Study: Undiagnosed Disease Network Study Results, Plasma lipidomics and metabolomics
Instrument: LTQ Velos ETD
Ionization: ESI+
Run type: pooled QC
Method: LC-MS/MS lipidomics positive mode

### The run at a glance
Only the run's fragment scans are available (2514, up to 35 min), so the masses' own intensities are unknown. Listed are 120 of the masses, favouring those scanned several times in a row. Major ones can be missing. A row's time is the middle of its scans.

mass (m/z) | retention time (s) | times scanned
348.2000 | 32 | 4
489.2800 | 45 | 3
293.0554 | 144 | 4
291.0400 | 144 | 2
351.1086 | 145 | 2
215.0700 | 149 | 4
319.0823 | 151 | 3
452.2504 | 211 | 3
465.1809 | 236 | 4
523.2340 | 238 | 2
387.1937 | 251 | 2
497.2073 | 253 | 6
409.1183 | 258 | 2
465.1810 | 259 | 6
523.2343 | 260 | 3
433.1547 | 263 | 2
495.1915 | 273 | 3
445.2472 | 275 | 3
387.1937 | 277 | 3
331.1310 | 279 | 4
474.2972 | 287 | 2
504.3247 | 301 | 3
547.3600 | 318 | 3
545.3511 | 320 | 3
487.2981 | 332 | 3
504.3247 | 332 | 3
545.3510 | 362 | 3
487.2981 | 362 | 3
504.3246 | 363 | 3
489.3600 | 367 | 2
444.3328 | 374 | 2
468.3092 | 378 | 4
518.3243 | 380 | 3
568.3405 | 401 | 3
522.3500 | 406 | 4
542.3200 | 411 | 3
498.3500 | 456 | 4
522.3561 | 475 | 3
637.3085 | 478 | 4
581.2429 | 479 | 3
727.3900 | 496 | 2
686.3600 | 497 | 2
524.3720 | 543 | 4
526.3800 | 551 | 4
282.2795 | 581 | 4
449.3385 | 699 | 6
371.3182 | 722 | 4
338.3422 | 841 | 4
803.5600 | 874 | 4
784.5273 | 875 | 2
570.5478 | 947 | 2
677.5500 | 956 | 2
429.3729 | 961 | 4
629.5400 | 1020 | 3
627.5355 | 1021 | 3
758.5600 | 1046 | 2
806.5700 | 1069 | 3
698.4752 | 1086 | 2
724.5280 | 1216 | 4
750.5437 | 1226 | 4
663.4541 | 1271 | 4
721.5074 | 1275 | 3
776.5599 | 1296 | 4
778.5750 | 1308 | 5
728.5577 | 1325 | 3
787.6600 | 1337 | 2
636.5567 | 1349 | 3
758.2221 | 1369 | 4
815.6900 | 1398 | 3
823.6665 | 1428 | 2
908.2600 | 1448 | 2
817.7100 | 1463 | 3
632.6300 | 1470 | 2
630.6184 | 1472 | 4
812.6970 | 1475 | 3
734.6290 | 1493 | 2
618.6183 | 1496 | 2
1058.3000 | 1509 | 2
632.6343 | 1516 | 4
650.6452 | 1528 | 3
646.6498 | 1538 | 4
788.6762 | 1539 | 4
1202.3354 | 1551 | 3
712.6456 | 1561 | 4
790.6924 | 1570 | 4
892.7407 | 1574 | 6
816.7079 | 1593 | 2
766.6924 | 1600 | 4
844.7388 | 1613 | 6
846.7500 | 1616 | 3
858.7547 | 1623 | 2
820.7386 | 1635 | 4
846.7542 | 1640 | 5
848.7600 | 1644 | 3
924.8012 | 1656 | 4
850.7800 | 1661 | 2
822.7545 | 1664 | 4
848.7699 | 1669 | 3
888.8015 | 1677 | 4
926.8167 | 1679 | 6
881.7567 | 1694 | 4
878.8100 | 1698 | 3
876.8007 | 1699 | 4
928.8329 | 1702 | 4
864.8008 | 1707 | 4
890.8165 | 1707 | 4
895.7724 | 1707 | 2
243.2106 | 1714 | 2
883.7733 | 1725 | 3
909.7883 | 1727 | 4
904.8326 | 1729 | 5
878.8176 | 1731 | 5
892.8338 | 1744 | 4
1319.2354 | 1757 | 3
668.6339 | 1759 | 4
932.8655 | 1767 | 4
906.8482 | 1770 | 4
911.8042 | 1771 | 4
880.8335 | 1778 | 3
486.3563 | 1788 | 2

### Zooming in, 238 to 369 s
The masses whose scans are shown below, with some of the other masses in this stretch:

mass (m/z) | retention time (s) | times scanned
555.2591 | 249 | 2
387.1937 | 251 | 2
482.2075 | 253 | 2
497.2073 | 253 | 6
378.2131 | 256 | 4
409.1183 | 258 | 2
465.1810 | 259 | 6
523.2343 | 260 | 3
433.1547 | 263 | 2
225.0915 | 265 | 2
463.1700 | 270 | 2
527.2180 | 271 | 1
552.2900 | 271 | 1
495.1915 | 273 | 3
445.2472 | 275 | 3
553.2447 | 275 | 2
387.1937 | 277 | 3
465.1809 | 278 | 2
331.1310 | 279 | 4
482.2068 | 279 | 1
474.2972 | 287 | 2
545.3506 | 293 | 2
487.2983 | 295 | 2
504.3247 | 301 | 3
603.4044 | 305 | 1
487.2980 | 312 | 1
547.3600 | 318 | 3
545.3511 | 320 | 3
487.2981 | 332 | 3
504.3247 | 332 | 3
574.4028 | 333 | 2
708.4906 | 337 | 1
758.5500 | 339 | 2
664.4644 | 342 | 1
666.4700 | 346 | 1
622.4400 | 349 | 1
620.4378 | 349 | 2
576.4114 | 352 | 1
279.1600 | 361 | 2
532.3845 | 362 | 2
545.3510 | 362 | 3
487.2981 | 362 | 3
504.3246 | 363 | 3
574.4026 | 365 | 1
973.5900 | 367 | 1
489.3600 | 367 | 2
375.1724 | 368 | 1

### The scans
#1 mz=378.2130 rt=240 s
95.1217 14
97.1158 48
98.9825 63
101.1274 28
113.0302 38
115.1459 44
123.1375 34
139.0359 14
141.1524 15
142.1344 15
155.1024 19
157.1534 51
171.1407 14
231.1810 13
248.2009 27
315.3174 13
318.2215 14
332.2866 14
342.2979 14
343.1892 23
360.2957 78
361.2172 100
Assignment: Ion formula probably C17H32NO8+. This scan alone may not settle the call. Some main peaks are unassigned, so the spectrum may be mixed.

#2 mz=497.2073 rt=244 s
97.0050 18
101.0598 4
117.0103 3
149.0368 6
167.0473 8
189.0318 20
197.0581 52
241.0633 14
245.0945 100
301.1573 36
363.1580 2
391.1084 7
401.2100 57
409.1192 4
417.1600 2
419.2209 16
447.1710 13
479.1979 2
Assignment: Ion formula probably C21H39O9P2+. Estimated probability 0.51.
Peaks: m/z 447.1710 C20H33O7P2+ | m/z 401.2100 C20H34O6P+ loss of CH5O3P | m/z 301.1573 C15H26O4P+ | m/z 245.0945 C11H18O4P+ | m/z 241.0633 C11H14O4P+ | m/z 197.0581 C6H14O5P+ | m/z 189.0318 C7H10O4P+ | m/z 167.0473 C5H12O4P+ | m/z 149.0368 C5H10O3P+ | m/z 97.0050 CH6O3P+

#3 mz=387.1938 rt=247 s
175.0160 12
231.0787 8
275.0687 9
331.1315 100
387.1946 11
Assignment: Formula candidates: C19H32O6P+, score 0.22. Precursor loses C4H8 to 331.1315.

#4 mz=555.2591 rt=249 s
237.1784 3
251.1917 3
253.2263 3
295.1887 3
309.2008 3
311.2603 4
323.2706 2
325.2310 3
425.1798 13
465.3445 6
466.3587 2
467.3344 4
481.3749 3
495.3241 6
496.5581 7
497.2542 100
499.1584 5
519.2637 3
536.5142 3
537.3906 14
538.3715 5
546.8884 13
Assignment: Ion formula probably C31H39O9+. Estimated probability 0.52.
Peaks: m/z 497.2542 C29H37O7+ loss of C2H2O2 | m/z 425.1798 C21H29O9+

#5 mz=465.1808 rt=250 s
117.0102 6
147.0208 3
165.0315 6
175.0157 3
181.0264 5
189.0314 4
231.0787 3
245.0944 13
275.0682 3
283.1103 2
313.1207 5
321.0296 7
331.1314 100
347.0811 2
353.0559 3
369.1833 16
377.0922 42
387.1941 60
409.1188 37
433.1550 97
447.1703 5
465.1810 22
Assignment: Formula candidates: C20H35O8P2+, score 0.54. If right, neutral C20H34O8P2, [M+H]+. Under C20H35O8P2+: fragments: 447.1703 C20H33O7P2+, 433.1550 C19H31O7P2+, 409.1188 C16H27O8P2+, 377.0922 C15H23O7P2+, 369.1833 C19H30O5P+, 321.0296 C11H15O7P2+, 313.1207 C15H22O5P+, 245.0944 C11H18O4P+, 189.0314 C7H10O4P+, 181.0264 C5H10O5P+, 165.0315 C5H10O4P+. Precursor loses CH4O to 433.1550, C4H8 to 409.1188.

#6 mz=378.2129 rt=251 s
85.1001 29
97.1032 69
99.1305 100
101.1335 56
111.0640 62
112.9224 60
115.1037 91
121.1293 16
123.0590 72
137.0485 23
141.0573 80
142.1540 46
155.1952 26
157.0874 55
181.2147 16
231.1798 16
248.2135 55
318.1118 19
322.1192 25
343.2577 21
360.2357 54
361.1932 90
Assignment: Ion formula probably C17H32NO8+. This scan alone may not settle the call.

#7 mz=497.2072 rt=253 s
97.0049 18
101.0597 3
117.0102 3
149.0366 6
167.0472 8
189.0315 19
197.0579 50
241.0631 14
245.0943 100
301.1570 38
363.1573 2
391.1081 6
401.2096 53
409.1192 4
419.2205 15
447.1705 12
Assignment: Ion formula probably C21H39O9P2+. Estimated probability 0.51.
Peaks: m/z 447.1705 C20H33O7P2+ | m/z 401.2096 C20H34O6P+ loss of CH5O3P | m/z 301.1570 C15H26O4P+ | m/z 245.0943 C11H18O4P+ | m/z 241.0631 C11H14O4P+ | m/z 197.0579 C6H14O5P+ | m/z 189.0315 C7H10O4P+ | m/z 167.0472 C5H12O4P+ | m/z 149.0366 C5H10O3P+ | m/z 97.0049 CH6O3P+

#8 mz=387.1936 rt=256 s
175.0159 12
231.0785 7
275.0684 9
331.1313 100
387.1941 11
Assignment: Formula candidates: C19H32O6P+, score 0.37. Precursor loses C4H8 to 331.1313.

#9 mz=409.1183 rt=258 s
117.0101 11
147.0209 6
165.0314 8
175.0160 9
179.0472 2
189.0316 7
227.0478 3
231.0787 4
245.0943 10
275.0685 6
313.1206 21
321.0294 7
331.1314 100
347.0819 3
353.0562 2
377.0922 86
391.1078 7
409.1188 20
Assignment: Likely metal adduct ion. Estimated probability 0.80.

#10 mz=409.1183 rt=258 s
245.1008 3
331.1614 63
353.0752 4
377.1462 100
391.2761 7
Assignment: Likely metal adduct ion. This scan alone may not settle the call. Estimated probability 0.79.

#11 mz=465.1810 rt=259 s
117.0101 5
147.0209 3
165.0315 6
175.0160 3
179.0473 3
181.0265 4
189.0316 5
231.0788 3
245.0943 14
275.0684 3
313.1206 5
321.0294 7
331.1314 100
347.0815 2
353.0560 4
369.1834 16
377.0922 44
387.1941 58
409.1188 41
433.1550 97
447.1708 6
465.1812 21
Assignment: Formula candidates: C20H35O8P2+, score 0.37. Precursor loses CH4O to 433.1550, C4H8 to 409.1188.

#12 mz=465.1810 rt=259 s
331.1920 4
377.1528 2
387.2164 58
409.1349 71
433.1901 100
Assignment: Formula candidates: C21H29N4O6S+, score 0.12.

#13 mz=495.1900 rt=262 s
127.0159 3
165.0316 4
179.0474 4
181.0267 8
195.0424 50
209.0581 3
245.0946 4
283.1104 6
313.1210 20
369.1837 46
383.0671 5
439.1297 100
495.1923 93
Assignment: Formula candidates: C21H37O9P2+, score 0.57. If right, neutral C21H36O9P2, [M+H]+. Under C21H37O9P2+: fragments: 439.1297 C17H29O9P2+, 383.0671 C13H21O9P2+, 369.1837 C19H30O5P+, 313.1210 C15H22O5P+, 283.1104 C14H20O4P+, 245.0946 C11H18O4P+, 195.0424 C6H12O5P+, 181.0267 C5H10O5P+, 179.0474 C6H12O4P+, 165.0316 C5H10O4P+.

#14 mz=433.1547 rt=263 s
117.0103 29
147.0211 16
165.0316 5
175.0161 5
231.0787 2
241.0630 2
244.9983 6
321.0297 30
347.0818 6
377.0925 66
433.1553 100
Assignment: Ion formula probably C19H31O7P2+. Estimated probability 0.54.
Possible structures for C19H30O7P2 [M+H]+ (probability): 0.16 CC(C)(C)c1ccc(OP2(=O)OCC3(COP(=O)(O)C3)CO2)c(C(C)(C)C)c1 (in silico) | 0.84 something else
Peaks: m/z 433.1553 C19H31O7P2+ (precursor) | m/z 377.0925 C15H23O7P2+ loss of C4H8 | m/z 347.0818 C14H21O6P2+ loss of C5H10O | m/z 321.0297 C11H15O7P2+ | m/z 244.9983 C5H11O7P2+ | m/z 175.0161 C6H8O4P+ | m/z 165.0316 C5H10O4P+ | m/z 147.0211 C5H8O3P+

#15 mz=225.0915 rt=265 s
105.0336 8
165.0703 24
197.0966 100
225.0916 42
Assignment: Tentatively methyl 2-hydroxy-2,2-diphenylacetate, COC(=O)C(O)(c1ccccc1)c1ccccc1 (C15H14O3, [M+H-H2O]+). Estimated probability 0.69.
Possible structures for C15H14O3 [M+H-H2O]+ (probability): 0.69 methyl 2-hydroxy-2,2-diphenylacetate, COC(=O)C(O)(c1ccccc1)c1ccccc1 | 0.31 something else
Peaks: m/z 225.0916 C15H13O2+ (precursor) | m/z 197.0966 C14H13O+ loss of CO | m/z 165.0703 C13H9+ loss of C2H4O2 | m/z 105.0336 C7H5O+

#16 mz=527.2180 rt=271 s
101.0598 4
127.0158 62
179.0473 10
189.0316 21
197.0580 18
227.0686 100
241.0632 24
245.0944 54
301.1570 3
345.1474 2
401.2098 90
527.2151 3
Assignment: C22H41O10P2+; most likely C22H40O10P2 as [M+H]+. No structure assigned. Estimated probability 0.81.
Possible structures for C22H40O10P2 [M+H]+ (probability): 0.14 COP(=O)(OC)OCC(CO)(CO)COP(=O)(OC)Oc1ccc(C(C)(C)C)cc1C(C)(C)C (in silico) | 0.86 something else
Peaks: m/z 527.2151 C22H41O10P2+ (precursor) | m/z 401.2098 C20H34O6P+ | m/z 245.0944 C11H18O4P+ | m/z 241.0632 C11H14O4P+ | m/z 227.0686 C7H16O6P+ | m/z 197.0580 C6H14O5P+ | m/z 189.0316 C7H10O4P+ | m/z 179.0473 C6H12O4P+ | m/z 127.0158 C2H8O4P+ | m/z 101.0598 C5H9O2+

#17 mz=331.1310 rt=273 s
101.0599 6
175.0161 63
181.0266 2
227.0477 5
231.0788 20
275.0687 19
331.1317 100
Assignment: Ion formula probably C15H24O6P+. Estimated probability 0.50.
Possible structures for C15H23O6P [M+H]+ (probability): 0.15 CCCCOP(=O)(OCC1(CO)COC1)Oc1ccccc1 (in silico) | 0.85 something else
Peaks: m/z 331.1317 C15H24O6P+ (precursor) | m/z 275.0687 C11H16O6P+ loss of C4H8 | m/z 231.0788 C10H16O4P+ | m/z 227.0477 C10H12O4P+ | m/z 175.0161 C6H8O4P+ | m/z 101.0599 C5H9O2+

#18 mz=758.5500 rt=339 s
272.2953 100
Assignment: Formula candidates: C52H72NO3+, score 0.29; C45H77NO6P+, score 0.11.

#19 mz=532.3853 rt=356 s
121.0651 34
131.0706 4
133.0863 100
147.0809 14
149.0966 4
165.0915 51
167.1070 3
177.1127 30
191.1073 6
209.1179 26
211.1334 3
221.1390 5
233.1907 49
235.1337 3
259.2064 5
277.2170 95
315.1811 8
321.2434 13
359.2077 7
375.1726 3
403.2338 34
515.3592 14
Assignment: [M+NH4]+ of C28H50O8, probably CC(C)(C)CC(C)(C)c1ccc(OCCOCCOCCOCCOCCOCCOCCO)cc1. Estimated probability 0.73.
Possible structures for C28H50O8 [M+NH4]+ (probability): 0.73 CC(C)(C)CC(C)(C)c1ccc(OCCOCCOCCOCCOCCOCCOCCO)cc1 | 0.27 something else
Peaks: m/z 515.3592 C28H51O8+ loss of NH3 | m/z 403.2338 C20H35O8+ (piece *c1ccc(OCCOCCOCCOCCOCCOCCOCCO)cc1) | m/z 359.2077 C18H31O7+ | m/z 315.1811 C16H27O6+ | m/z 277.2170 C18H29O2+ (piece *CCOCCOc1ccc(C(C)(C)CC(C)(C)C)cc1) | m/z 259.2064 C18H27O+ | m/z 233.1907 C16H25O+ (piece *CCOc1ccc(C(C)(C)CC(C)(C)C)cc1) | m/z 209.1179 C12H17O3+ | m/z 191.1073 C12H15O2+ | m/z 165.0915 C10H13O2+ | m/z 147.0809 C10H11O+ | m/z 121.0651 C8H9O+

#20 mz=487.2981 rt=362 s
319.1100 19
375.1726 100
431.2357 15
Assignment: Tentatively CC(C)(C)c1cc2c(c(C(C)(C)C)c1)OP(=O)(O)Oc1c(cc(C(C)(C)C)cc1C(C)(C)C)C2 (C29H43O4P, [M+H]+). Estimated probability 0.54.
Possible structures for C29H43O4P [M+H]+ (probability): 0.54 CC(C)(C)c1cc2c(c(C(C)(C)C)c1)OP(=O)(O)Oc1c(cc(C(C)(C)C)cc1C(C)(C)C)C2 | 0.04 CC(C)(C)c1ccc2c(C(C)(C)C)c1Cc1c(C(C)(C)C)ccc(c1C(C)(C)C)OP(=O)(O)O2 | 0.04 COP1(=O)Oc2c(cc(C(C)(C)C)cc2C(C)(C)C)-c2cc(C(C)(C)C)cc(C(C)(C)C)c2O1 | 0.04 CC(C)(C)c1cc2c(c(C(C)(C)C)c1)Cc1c(cc(C(C)(C)C)cc1C(C)(C)C)OP(=O)(O)O2 | 0.34 something else
Peaks: m/z 431.2357 C25H36O4P+ loss of C4H8 | m/z 375.1726 C21H28O4P+ | m/z 319.1100 C17H20O4P+

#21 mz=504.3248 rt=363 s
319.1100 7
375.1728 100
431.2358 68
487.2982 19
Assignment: Elutes with scan 20, and together they fit one molecule, C29H43O4P, as [M+H]+ there and [M+NH4]+ here. The ion is then C29H47NO4P+.
Possible structures for C29H43O4P [M+NH4]+ (probability): 0.47 CC(C)(C)c1cc2c(c(C(C)(C)C)c1)OP(=O)(O)Oc1c(cc(C(C)(C)C)cc1C(C)(C)C)C2 | 0.53 something else
Peaks: m/z 487.2982 C29H44O4P+ loss of NH3 | m/z 431.2358 C25H36O4P+ loss of C4H11N | m/z 375.1728 C21H28O4P+ | m/z 319.1100 C17H20O4P+

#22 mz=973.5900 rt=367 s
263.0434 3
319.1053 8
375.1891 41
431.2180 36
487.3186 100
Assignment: Ion formula probably C58H87O8P2+. This scan alone may not settle the call.

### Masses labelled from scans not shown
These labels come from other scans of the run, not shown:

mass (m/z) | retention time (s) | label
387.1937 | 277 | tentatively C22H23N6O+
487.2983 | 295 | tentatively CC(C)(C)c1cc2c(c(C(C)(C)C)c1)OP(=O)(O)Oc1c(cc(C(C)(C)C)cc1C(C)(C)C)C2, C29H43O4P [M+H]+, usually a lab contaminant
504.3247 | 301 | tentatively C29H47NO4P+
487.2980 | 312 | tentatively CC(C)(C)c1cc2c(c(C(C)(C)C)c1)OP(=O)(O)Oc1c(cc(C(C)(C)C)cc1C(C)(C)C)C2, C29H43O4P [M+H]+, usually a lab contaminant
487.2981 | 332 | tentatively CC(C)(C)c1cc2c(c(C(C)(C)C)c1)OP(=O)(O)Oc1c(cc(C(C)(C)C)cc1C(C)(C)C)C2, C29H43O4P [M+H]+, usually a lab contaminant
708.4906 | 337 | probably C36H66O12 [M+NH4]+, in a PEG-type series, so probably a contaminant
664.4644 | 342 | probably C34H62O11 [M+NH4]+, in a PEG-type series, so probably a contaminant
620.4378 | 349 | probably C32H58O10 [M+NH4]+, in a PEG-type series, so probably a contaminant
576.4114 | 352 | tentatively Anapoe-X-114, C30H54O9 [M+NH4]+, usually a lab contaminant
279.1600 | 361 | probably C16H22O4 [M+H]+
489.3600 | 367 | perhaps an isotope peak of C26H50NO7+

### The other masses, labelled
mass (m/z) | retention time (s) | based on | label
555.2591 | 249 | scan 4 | tentatively C31H39O9+
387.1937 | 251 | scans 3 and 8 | no label
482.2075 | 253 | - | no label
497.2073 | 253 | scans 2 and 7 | tentatively C21H39O9P2+
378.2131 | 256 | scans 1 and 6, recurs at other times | tentatively C17H32NO8+ (the spectrum may be mixed) (perhaps background, or a peak's tail)
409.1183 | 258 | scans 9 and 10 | probably a metal adduct ion
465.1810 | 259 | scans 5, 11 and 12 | no label
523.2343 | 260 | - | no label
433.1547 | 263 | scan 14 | tentatively C19H31O7P2+
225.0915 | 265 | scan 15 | tentatively methyl 2-hydroxy-2,2-diphenylacetate, C15H14O3 [M+H-H2O]+
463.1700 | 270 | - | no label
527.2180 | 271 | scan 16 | probably C22H40O10P2 [M+H]+
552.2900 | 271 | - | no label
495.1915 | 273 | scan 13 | no label
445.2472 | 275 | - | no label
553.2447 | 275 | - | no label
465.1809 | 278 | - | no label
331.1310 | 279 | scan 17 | tentatively C15H24O6P+
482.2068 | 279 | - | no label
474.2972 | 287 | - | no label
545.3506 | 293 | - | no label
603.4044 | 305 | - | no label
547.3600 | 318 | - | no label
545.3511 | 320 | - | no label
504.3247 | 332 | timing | probably [M+NH4]+ of the molecule that gives 487.2981 (C29H43O4P), usually a lab contaminant
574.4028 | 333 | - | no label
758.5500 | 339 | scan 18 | no label
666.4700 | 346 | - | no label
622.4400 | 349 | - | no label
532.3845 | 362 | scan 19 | likely CC(C)(C)CC(C)(C)c1ccc(OCCOCCOCCOCCOCCOCCOCCO)cc1, C28H50O8 [M+NH4]+, usually a lab contaminant
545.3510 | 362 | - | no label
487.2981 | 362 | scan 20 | tentatively CC(C)(C)c1cc2c(c(C(C)(C)C)c1)OP(=O)(O)Oc1c(cc(C(C)(C)C)cc1C(C)(C)C)C2, C29H43O4P [M+H]+, usually a lab contaminant
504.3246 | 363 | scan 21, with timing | probably [M+NH4]+ of the molecule that gives 487.2981 (C29H43O4P), usually a lab contaminant
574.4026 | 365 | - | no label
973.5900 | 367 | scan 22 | tentatively C58H87O8P2+
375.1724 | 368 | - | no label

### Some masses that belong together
- At 332 s, 2 masses probably come from one molecule, tentatively CC(C)(C)c1cc2c(c(C(C)(C)C)c1)OP(=O)(O)Oc1c(cc(C(C)(C)C)cc1C(C)(C)C)C2 (C29H43O4P), usually a lab contaminant: 487.2981 [M+H]+ and 504.3247 [M+NH4]+.
- At 362 s, 2 masses probably come from one molecule, tentatively CC(C)(C)c1cc2c(c(C(C)(C)C)c1)OP(=O)(O)Oc1c(cc(C(C)(C)C)cc1C(C)(C)C)C2 (C29H43O4P), usually a lab contaminant: 487.2981 [M+H]+ and 504.3246 [M+NH4]+.